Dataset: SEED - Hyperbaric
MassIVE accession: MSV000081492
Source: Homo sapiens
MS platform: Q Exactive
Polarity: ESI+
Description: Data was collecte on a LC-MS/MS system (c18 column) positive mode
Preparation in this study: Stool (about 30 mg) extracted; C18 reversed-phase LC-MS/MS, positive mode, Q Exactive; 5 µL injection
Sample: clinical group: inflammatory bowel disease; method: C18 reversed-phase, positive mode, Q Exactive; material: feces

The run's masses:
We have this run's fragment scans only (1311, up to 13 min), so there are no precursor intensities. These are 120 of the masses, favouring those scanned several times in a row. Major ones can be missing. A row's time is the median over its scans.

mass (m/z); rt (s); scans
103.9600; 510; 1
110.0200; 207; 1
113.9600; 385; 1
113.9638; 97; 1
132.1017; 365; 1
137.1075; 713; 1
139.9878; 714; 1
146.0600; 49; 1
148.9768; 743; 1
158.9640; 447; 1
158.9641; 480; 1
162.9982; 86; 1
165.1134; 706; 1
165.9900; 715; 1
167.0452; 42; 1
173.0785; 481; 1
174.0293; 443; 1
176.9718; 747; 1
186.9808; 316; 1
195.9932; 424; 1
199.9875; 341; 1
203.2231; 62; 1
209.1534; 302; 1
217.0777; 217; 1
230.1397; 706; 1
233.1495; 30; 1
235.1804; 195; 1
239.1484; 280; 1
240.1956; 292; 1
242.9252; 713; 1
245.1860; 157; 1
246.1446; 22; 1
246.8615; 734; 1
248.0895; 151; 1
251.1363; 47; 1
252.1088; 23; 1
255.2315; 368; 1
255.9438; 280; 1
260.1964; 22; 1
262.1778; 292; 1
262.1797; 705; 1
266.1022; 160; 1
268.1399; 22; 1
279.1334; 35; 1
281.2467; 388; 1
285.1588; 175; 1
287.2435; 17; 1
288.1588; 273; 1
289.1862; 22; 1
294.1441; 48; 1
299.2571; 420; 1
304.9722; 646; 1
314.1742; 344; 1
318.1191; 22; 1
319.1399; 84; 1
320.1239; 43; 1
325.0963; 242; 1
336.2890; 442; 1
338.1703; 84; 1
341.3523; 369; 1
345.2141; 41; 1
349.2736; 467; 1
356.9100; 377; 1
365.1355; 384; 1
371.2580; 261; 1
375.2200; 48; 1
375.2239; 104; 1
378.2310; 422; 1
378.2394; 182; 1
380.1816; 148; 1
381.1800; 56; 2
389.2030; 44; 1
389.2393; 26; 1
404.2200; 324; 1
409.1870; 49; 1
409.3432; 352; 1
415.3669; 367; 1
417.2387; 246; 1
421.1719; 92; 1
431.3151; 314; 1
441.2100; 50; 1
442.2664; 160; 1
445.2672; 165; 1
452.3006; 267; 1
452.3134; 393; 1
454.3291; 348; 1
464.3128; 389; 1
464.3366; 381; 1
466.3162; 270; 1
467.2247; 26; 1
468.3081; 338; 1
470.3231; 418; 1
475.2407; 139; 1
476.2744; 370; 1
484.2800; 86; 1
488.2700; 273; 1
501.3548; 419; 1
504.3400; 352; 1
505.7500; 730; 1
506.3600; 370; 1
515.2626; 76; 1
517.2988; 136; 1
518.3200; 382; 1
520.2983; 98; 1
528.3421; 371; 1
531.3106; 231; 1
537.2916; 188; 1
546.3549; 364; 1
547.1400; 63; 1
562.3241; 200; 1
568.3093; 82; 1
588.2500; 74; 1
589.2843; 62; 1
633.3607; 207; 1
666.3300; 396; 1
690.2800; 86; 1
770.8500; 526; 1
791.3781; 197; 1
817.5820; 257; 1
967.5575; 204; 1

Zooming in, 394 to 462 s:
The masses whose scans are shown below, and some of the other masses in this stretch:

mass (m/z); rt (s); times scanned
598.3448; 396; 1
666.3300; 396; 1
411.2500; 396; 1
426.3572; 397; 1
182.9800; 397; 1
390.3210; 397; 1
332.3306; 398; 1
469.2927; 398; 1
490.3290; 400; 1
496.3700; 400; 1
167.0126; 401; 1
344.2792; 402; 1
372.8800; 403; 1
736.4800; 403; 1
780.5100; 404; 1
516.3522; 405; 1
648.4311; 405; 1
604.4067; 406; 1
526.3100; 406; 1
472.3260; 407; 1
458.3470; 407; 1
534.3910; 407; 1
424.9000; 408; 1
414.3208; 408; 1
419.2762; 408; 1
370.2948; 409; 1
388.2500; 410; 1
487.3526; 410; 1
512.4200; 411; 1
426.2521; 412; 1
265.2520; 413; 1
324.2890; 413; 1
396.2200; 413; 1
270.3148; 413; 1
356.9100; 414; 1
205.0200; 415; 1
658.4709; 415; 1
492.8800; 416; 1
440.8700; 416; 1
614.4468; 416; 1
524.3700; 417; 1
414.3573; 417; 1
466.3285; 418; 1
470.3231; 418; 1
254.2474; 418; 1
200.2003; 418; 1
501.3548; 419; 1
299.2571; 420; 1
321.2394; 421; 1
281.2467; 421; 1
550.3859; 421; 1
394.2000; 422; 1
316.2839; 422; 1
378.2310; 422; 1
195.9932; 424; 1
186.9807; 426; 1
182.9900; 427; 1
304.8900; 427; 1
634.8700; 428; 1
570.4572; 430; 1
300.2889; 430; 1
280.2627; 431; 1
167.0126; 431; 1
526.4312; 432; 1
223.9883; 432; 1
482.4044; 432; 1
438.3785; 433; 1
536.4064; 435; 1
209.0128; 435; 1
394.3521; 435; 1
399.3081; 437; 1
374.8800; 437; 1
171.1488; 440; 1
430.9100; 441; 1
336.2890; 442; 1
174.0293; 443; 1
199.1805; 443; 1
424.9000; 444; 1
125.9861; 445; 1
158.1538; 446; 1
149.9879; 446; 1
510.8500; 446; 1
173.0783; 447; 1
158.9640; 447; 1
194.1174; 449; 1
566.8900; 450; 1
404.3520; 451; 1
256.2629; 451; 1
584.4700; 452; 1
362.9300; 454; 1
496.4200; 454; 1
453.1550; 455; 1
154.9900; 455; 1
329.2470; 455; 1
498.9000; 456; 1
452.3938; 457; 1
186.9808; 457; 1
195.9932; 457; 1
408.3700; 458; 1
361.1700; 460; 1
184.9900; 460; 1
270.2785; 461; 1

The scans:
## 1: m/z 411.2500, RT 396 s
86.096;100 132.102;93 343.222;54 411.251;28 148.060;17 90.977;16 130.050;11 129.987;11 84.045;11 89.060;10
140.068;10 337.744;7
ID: Formula candidates: C21H35N2O6+, score 0.10. Low-mass fragments fit 132.102 C6H14NO2+, 130.050 C5H8NO3+, 89.060 C4H9O2+, 86.096 C5H12N+, 84.045 C4H6NO+. Possible markers: 86.096 (leucine or isoleucine immonium).

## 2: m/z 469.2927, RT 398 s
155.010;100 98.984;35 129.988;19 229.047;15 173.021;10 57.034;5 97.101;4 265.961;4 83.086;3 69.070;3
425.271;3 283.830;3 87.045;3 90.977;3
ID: Likely the lipid LPG O-16:1 (C22H45O8P, [M+H]+). Estimated probability 0.89.
Assigned peaks: 57.034 C3H5O+; 97.101 C7H13+; 98.984 H4O4P+; 155.010 C3H8O5P+; 173.021 C3H10O6P+; 229.047 C6H14O7P+

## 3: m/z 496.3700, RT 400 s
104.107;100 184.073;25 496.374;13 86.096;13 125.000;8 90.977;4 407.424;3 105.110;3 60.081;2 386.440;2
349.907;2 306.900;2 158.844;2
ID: Low-mass fragments fit 104.107 C5H14NO+, 86.096 C5H12N+. Possible markers: 104.107 (choline).

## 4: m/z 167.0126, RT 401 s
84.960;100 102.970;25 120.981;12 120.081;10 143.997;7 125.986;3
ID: Likely calcium adduct ion: CaC5H7N2O2+. Estimated probability 0.86.

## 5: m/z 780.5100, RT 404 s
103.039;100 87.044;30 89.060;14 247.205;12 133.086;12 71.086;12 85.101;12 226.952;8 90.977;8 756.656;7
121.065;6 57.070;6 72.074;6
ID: [M+NH4]+ of C39H70O14; a weak lead is CCCCCCCCCc1ccc(OCCOCCOCCOCCOCCOCCOCCOCCOCCOCCOCCOCC(=O)O)cc1 or something close to it. Estimated probability 0.52. Likely class: Phenol ethers.
Assigned peaks: 57.070 C4H9+; 71.086 C5H11+; 85.101 C6H13+; 87.044 C4H7O2+; 89.060 C4H9O2+; 103.039 C4H7O3+; 121.065 C8H9O+; 133.086 C6H13O3+; 247.205 C17H27O+
Possible structures for C39H70O14 [M+NH4]+ (probability): 43% CCCCCCCCCc1ccc(OCCOCCOCCOCCOCCOCCOCCOCCOCCOCCOCCOCC(=O)O)cc1; 6% CCC(C)CCC(CC)c1ccc(OCCOCCOCCOCCOCCOCCOCCOCCOCCOCCOCCOCC(=O)O)cc1; 51% other

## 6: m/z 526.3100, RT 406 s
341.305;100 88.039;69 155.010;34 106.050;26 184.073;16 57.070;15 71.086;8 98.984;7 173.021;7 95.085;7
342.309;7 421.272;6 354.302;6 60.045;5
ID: Low-mass fragments fit 106.050 C3H8NO3+, 95.085 C7H11+, 88.039 C3H6NO2+, 71.086 C5H11+, 60.045 C2H6NO+, 57.070 C4H9+.

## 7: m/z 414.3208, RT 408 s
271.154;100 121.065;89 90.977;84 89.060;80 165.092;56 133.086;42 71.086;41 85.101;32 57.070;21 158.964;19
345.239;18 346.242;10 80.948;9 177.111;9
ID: [M+NH4]+ of C23H40O5; a weak lead is nonoxynol 4, CCCCCCCCCc1ccc(OCCOCCOCCOCCO)cc1 or something close to it. Estimated probability 0.51.
Assigned peaks: 57.070 C4H9+; 71.086 C5H11+; 85.101 C6H13+; 121.065 C8H9O+; 165.092 C10H13O2+; 271.154 C14H23O5+

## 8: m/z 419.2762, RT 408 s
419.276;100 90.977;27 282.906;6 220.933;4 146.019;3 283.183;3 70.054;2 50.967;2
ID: Comes out with scan 7, and the two masses fit one molecule, C23H40O5, as [M+NH4]+ there and [M+Na]+ here. That would make the ion C23H40NaO5+.

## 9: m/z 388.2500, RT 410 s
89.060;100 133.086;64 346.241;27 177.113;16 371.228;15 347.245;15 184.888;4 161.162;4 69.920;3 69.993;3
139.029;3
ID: Formula candidates: C20H38NO4S+, score 0.16. Low-mass fragments fit 133.086 C6H13O3+, 89.060 C4H9O2+. Possible markers: 133.086 (polyethylene glycol unit), 89.060 (polyethylene glycol unit).

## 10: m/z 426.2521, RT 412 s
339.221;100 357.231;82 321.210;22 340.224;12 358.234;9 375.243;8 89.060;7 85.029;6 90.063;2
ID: Low-mass fragments fit 89.060 C4H9O2+, 85.029 C4H5O2+.

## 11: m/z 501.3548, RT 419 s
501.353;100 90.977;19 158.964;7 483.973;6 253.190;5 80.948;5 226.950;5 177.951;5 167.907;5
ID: The ion is C29H50NaO5+. This ion alone may not settle the call.

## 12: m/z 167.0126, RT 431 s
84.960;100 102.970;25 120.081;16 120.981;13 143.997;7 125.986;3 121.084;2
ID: Likely calcium adduct ion: CaC5H7N2O2+. Estimated probability 0.86.

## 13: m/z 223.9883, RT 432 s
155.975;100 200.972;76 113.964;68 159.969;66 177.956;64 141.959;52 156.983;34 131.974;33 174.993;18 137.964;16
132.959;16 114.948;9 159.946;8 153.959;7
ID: Reads as inorganic or metal-containing ion. Estimated probability 0.80.

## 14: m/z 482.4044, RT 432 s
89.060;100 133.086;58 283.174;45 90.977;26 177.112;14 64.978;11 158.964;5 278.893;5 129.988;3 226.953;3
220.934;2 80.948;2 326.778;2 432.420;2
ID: Likely formula C25H52O7 ([M+NH4]+, ion C25H56NO7+). Estimated probability 0.90. Likely class: Organooxygen compounds.
Assigned peaks: 283.174 C12H27O7+
Possible structures for C25H52O7 [M+NH4]+ (probability): 23% CCCCCCCCCCCCCOCCOCCOCCOCCOCCOCCO; 9% CCCCCCCCCCCC(C)OCCOCCOCCOCCOCCOCCO (in silico); 68% other

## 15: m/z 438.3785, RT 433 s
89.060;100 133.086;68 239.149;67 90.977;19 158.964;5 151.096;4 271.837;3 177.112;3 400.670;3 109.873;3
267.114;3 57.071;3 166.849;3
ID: Likely formula C23H48O6 ([M+NH4]+, ion C23H52NO6+). Estimated probability 0.89. Likely class: Organooxygen compounds.
Assigned peaks: 151.096 C6H15O4+; 239.149 C10H23O6+
Possible structures for C23H48O6 [M+NH4]+ (probability): 13% 2-[2-[2-[2-(2-tridecoxyethoxy)ethoxy]ethoxy]ethoxy]ethanol, CCCCCCCCCCCCCOCCOCCOCCOCCOCCO; 8% CCCCCCCCCCCC(C)OCCOCCOCCOCCOCCO (in silico); 3% CCCCCCCC(CCCCC)OCCOCCOCCOCCOCCO; 76% other

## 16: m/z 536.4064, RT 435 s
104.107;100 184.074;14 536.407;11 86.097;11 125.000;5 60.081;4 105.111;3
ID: Likely the lipid LPC O-20:1 (C28H58NO6P, [M+H]+). Estimated probability 0.87.
Assigned peaks: 86.097 C5H12N+; 104.107 C5H14NO+; 125.000 C2H6O4P+; 184.074 C5H15NO4P+; 536.407 precursor

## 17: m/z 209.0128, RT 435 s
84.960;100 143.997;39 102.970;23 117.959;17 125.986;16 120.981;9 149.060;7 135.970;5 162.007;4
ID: Reads as inorganic or metal-containing ion. Estimated probability 0.80.

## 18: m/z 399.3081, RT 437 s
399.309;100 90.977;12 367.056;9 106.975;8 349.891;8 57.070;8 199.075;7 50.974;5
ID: The ion is C21H44NaO5+. This ion alone may not settle the call.

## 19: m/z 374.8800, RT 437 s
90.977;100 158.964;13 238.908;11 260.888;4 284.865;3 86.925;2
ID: Reads as inorganic or metal-containing ion. Estimated probability 0.80.

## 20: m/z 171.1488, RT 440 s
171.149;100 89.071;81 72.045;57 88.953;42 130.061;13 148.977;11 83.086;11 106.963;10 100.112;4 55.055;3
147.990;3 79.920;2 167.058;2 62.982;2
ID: [M+H]+ of C9H18N2O, probably 3-Cyclohexyl-1,1-dimethylurea, CN(C)C(=O)NC1CCCCC1. Estimated probability 0.74.
Assigned peaks: 72.045 C3H6NO+; 83.086 C6H11+; 89.071 C3H9N2O+; 100.112 C6H14N+; 171.149 precursor
Possible structures for C9H18N2O [M+H]+ (probability): 74% 3-Cyclohexyl-1,1-dimethylurea, CN(C)C(=O)NC1CCCCC1; 26% other

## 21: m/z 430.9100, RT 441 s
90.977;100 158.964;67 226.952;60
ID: Reads as salt cluster ion. Estimated probability 0.80.

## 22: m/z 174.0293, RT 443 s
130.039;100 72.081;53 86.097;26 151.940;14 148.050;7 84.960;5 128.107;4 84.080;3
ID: Neutral losses: CO2 to 130.039. Low-mass fragments fit 130.039 C7H4N3+.

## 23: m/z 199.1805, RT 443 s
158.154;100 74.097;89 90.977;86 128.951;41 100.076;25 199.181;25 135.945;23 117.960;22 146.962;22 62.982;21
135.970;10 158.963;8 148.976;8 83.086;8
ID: Tentative composition C11H23N2O+.

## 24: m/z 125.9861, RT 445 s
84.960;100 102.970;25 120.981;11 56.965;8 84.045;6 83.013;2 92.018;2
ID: Likely calcium adduct ion: CaC3H4NO2+. Estimated probability 0.65.

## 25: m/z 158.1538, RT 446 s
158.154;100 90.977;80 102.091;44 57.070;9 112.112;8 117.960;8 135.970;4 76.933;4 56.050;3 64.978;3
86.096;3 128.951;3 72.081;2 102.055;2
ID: Likely formula C9H19NO ([M+H]+, ion C9H20NO+).

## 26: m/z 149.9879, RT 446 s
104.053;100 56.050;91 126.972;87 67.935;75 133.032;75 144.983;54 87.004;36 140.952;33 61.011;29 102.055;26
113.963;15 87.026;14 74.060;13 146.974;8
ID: Reads as inorganic or metal-containing ion. This scan alone may not settle the call. Estimated probability 0.78.

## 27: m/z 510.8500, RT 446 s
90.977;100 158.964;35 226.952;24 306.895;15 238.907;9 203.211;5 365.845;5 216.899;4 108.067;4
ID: Reads as inorganic or metal-containing ion. Estimated probability 0.80.

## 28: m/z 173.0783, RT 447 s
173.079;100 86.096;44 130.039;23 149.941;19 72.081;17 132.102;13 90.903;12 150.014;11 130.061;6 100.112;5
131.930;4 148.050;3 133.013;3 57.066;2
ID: Not annotated.

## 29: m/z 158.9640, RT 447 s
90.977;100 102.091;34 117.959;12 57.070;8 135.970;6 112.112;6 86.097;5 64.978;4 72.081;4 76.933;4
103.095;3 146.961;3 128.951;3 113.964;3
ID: Reads as salt cluster ion. This scan alone may not settle the call. Estimated probability 0.78.

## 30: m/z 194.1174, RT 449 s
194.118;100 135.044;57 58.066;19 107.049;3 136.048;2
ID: Tentatively (4-carboxyphenyl)methyl-trimethylazanium, C[N+](C)(C)Cc1ccc(C(=O)O)cc1 (C11H16NO2, [M]+). Estimated probability 0.58.
Assigned peaks: 58.066 C3H8N+; 107.049 C7H7O+; 135.044 C8H7O2+; 194.118 precursor
Possible structures for C11H16NO2 [M]+ (probability): 58% (4-carboxyphenyl)methyl-trimethylazanium, C[N+](C)(C)Cc1ccc(C(=O)O)cc1; 6% (3-carboxyphenyl)methyl-trimethylazanium, C[N+](C)(C)Cc1cccc(C(=O)O)c1; 36% other

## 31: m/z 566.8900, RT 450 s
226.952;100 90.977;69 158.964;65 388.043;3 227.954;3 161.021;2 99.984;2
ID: Reads as salt cluster ion. Estimated probability 0.80.

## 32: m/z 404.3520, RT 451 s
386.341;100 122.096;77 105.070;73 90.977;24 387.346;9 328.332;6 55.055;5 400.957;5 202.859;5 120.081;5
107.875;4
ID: Likely formula C26H45NO2 ([M+H]+, ion C26H46NO2+). Estimated probability 0.95. Likely class: Fatty Acyls.
Assigned peaks: 55.055 C4H7+; 105.070 C8H9+; 120.081 C8H10N+; 122.096 C8H12N+; 386.341 C26H44NO+
Possible structures for C26H45NO2 [M+H]+ (probability): 7% CCCCCCC(O)CCCCCCCCCCC(=O)NCCc1ccccc1 (in silico); 5% CCCCCCCCCC(O)CCCCCCCC(=O)NCCc1ccccc1 (in silico); 4% 10-hydroxy-N-(2-phenylethyl)octadecanamide, CCCCCCCCC(O)CCCCCCCCC(=O)NCCc1ccccc1; 84% other

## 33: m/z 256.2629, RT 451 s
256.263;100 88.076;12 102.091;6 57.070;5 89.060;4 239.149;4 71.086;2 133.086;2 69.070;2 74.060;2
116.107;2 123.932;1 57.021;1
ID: Likely Palmitamide, CCCCCCCCCCCCCCCC(N)=O or a close isomer (C16H33NO, [M+H]+). Estimated probability 0.86. Likely class: Fatty Acyls.
Assigned peaks: 57.070 C4H9+; 69.070 C5H9+; 71.086 C5H11+; 74.060 C3H8NO+; 88.076 C4H10NO+; 102.091 C5H12NO+; 116.107 C6H14NO+; 256.263 precursor

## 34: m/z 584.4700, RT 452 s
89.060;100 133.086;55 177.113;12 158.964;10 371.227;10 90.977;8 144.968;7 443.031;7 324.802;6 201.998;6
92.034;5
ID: [M+NH4]+ of C30H62O9; a weak lead is CCCCCCCCCCCCCCOCCOCCOCCOCCOCCOCCOCCOCCO or something close to it. Estimated probability 0.59. Likely class: Organooxygen compounds.
Assigned peaks: 89.060 C4H9O2+; 133.086 C6H13O3+; 177.113 C8H17O4+; 371.227 C16H35O9+

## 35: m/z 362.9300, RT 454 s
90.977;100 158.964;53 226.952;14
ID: Reads as salt cluster ion. Estimated probability 0.97.

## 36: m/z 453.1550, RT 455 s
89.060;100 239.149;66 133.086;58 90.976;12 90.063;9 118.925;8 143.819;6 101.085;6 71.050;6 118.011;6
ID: Formula candidates: C25H25O8+, score 0.58. Top candidate: [M+H]+ of C25H24O8. Under C25H25O8+: fragments: 133.086 C6H13O3+, 89.060 C4H9O2+, 71.050 C4H7O+.

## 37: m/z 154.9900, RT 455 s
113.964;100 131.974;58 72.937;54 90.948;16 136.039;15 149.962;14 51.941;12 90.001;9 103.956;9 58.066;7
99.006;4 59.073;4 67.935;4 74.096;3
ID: Reads as inorganic or metal-containing ion. Estimated probability 0.80.

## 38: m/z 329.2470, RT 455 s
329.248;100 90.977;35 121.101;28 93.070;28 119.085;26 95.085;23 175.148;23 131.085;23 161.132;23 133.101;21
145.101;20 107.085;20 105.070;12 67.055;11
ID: The ion is C22H33O2+. Estimated probability 1.00. Likely class: Fatty Acyls.
Assigned peaks: 67.055 C5H7+; 93.070 C7H9+; 95.085 C7H11+; 105.070 C8H9+; 107.085 C8H11+; 119.085 C9H11+; 121.101 C9H13+; 131.085 C10H11+; 133.101 C10H13+; 145.101 C11H13+; 161.132 C12H17+; 175.148 C13H19+; 329.248 precursor

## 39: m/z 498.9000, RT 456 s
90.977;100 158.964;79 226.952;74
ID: Reads as salt cluster ion. Estimated probability 0.96.

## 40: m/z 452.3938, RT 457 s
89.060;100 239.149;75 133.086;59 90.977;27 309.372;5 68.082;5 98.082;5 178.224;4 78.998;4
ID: Likely CCCCCCCCCCCCCCOCCOCCOCCOCCOCCO or a close isomer (C24H50O6, [M+NH4]+). Estimated probability 0.73. Likely class: Organooxygen compounds.
Assigned peaks: 239.149 C10H23O6+

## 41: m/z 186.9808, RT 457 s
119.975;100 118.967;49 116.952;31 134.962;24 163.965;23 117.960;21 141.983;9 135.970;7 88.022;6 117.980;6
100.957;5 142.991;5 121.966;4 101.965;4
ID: Reads as inorganic or metal-containing ion. Estimated probability 0.80.

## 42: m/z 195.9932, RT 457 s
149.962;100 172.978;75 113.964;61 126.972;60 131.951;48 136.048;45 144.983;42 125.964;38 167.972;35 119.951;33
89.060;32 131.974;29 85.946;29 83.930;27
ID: Reads as inorganic or metal-containing ion. Estimated probability 0.80.

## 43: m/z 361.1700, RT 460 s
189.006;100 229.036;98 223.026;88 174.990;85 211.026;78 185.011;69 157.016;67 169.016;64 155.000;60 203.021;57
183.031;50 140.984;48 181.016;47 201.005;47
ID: Likely nickel adduct ion: NiC17H35O2S+. Estimated probability 0.69.

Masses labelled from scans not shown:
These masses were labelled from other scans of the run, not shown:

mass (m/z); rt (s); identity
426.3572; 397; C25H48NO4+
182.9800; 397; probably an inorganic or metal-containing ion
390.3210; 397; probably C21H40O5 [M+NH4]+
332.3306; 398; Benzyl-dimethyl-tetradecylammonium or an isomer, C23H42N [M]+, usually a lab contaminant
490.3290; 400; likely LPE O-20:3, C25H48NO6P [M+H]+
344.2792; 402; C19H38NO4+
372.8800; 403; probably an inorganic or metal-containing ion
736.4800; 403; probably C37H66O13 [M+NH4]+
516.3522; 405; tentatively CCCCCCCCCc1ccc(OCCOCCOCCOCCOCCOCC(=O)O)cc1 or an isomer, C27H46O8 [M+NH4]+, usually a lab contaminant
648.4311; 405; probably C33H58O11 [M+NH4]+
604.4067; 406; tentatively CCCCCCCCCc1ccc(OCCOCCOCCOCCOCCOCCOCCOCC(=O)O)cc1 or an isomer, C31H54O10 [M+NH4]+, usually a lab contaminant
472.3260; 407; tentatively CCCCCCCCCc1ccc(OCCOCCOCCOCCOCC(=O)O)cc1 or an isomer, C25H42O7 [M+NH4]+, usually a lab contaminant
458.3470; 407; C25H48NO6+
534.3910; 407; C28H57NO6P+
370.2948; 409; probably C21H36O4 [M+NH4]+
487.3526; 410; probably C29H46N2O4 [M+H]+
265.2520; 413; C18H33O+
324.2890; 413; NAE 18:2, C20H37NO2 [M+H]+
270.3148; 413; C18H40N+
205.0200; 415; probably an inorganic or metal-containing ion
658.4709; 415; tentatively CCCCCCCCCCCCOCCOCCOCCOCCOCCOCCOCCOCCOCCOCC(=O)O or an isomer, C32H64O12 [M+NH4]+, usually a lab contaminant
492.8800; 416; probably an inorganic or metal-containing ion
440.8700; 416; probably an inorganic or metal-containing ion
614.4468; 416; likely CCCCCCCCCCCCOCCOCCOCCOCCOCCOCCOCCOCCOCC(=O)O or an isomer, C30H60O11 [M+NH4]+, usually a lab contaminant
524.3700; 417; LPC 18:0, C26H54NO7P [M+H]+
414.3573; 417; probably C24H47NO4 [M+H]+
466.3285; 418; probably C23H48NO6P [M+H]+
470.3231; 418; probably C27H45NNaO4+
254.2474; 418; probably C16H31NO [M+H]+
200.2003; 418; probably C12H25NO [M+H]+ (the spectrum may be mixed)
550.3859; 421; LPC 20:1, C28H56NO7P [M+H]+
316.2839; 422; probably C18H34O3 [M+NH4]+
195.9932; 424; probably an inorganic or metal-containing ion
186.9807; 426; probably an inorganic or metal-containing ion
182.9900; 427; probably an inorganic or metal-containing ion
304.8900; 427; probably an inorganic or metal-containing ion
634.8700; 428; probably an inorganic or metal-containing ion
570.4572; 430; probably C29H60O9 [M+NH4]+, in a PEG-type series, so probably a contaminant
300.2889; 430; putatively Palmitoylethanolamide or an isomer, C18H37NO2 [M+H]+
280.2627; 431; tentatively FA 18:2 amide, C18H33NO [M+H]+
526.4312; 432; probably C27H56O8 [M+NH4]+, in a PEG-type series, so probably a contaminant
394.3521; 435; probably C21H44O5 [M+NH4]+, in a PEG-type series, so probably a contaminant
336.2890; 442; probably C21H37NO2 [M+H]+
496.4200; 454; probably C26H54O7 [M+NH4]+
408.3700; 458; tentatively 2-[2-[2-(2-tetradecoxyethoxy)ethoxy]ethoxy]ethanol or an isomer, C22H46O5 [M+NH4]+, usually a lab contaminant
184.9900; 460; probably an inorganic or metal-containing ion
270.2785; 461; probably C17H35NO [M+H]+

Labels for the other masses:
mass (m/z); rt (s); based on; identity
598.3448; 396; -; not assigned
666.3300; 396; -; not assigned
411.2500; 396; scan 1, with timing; probably [M+K]+ of the molecule that gives 390.3210 (C21H40O5)
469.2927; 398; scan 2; likely LPG O-16:1, C22H45O8P [M+H]+
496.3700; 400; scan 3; not assigned
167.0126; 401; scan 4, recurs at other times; probably a calcium adduct ion (perhaps background, or a peak's tail)
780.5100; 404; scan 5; tentatively CCCCCCCCCc1ccc(OCCOCCOCCOCCOCCOCCOCCOCCOCCOCCOCCOCC(=O)O)cc1 or an isomer, C39H70O14 [M+NH4]+, usually a lab contaminant
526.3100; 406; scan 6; not assigned
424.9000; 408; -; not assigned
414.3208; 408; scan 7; tentatively nonoxynol 4 or an isomer, C23H40O5 [M+NH4]+, usually a lab contaminant
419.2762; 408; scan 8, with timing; probably [M+Na]+ of the molecule that gives 414.3208 (tentatively nonoxynol 4 or an isomer), usually a lab contaminant
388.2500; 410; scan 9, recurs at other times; not assigned (perhaps background, or a peak's tail)
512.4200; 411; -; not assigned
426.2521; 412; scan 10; not assigned
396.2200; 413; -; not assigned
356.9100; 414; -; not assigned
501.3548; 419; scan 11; probably C29H50NaO5+
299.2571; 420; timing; probably [M+H]+ of the molecule that gives 316.2839 (C18H34O3)
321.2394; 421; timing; probably [M+Na]+ of the molecule that gives 316.2839 (C18H34O3)
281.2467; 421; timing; probably [M+H-H2O]+ of the molecule that gives 316.2839 (C18H34O3)
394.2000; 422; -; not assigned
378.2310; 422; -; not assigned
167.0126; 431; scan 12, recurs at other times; probably a calcium adduct ion (perhaps background, or a peak's tail)
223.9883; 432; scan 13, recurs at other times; probably an inorganic or metal-containing ion (perhaps background, or a peak's tail)
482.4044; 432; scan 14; probably C25H52O7 [M+NH4]+, in a PEG-type series, so probably a contaminant
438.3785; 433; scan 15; probably C23H48O6 [M+NH4]+, in a PEG-type series, so probably a contaminant
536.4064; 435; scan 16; likely LPC O-20:1, C28H58NO6P [M+H]+
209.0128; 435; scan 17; probably an inorganic or metal-containing ion
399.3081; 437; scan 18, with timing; probably [M+Na]+ of the molecule that gives 394.3521 (C21H44O5), in a PEG-type series, so probably a contaminant
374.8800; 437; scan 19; probably an inorganic or metal-containing ion
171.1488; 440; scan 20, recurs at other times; likely 3-Cyclohexyl-1,1-dimethylurea, C9H18N2O [M+H]+ (perhaps background, or a peak's tail)
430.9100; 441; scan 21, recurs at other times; probably a salt cluster ion (perhaps background, or a peak's tail)
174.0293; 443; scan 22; not assigned
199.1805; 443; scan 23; tentatively C11H23N2O+
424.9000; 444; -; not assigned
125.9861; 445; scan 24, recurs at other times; probably a calcium adduct ion (perhaps background, or a peak's tail)
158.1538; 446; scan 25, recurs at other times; probably C9H19NO [M+H]+ (perhaps background, or a peak's tail)
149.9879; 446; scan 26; probably an inorganic or metal-containing ion
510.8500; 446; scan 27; probably an inorganic or metal-containing ion
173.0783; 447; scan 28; not assigned
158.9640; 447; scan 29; probably a salt cluster ion
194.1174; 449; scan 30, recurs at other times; tentatively (4-carboxyphenyl)methyl-trimethylazanium, C11H16NO2 [M]+, usually a lab contaminant (perhaps background, or a peak's tail)
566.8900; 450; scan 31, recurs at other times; probably a salt cluster ion (perhaps background, or a peak's tail)
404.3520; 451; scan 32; probably C26H45NO2 [M+H]+
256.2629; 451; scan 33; likely Palmitamide or an isomer, C16H33NO [M+H]+, usually a lab contaminant
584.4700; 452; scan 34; tentatively CCCCCCCCCCCCCCOCCOCCOCCOCCOCCOCCOCCOCCO or an isomer, C30H62O9 [M+NH4]+, usually a lab contaminant
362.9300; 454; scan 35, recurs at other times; probably a salt cluster ion (perhaps background, or a peak's tail)
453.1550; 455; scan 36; not assigned
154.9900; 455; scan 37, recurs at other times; probably an inorganic or metal-containing ion (perhaps background, or a peak's tail)
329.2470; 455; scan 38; C22H33O2+
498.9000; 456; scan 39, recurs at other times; probably a salt cluster ion (perhaps background, or a peak's tail)
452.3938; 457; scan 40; likely CCCCCCCCCCCCCCOCCOCCOCCOCCOCCO or an isomer, C24H50O6 [M+NH4]+, usually a lab contaminant
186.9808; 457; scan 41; probably an inorganic or metal-containing ion
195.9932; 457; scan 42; probably an inorganic or metal-containing ion
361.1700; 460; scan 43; probably a nickel adduct ion

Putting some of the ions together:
- At 397 s, 2 masses probably come from one molecule, C21H40O5: 390.3210 [M+NH4]+ and 411.2500 [M+K]+.
- At 408 s, 2 masses probably come from one molecule, tentatively nonoxynol 4 or an isomer (C23H40O5), usually a lab contaminant: 414.3208 [M+NH4]+ and 419.2762 [M+Na]+.
- At 422 s, 4 masses probably come from one molecule, C18H34O3: 316.2839 [M+NH4]+, 299.2571 [M+H]+, 321.2394 [M+Na]+ and 281.2467 [M+H-H2O]+.
- At 435 s, 2 masses probably come from one molecule, C21H44O5, in a PEG-type series, so probably a contaminant: 394.3521 [M+NH4]+ and 399.3081 [M+Na]+.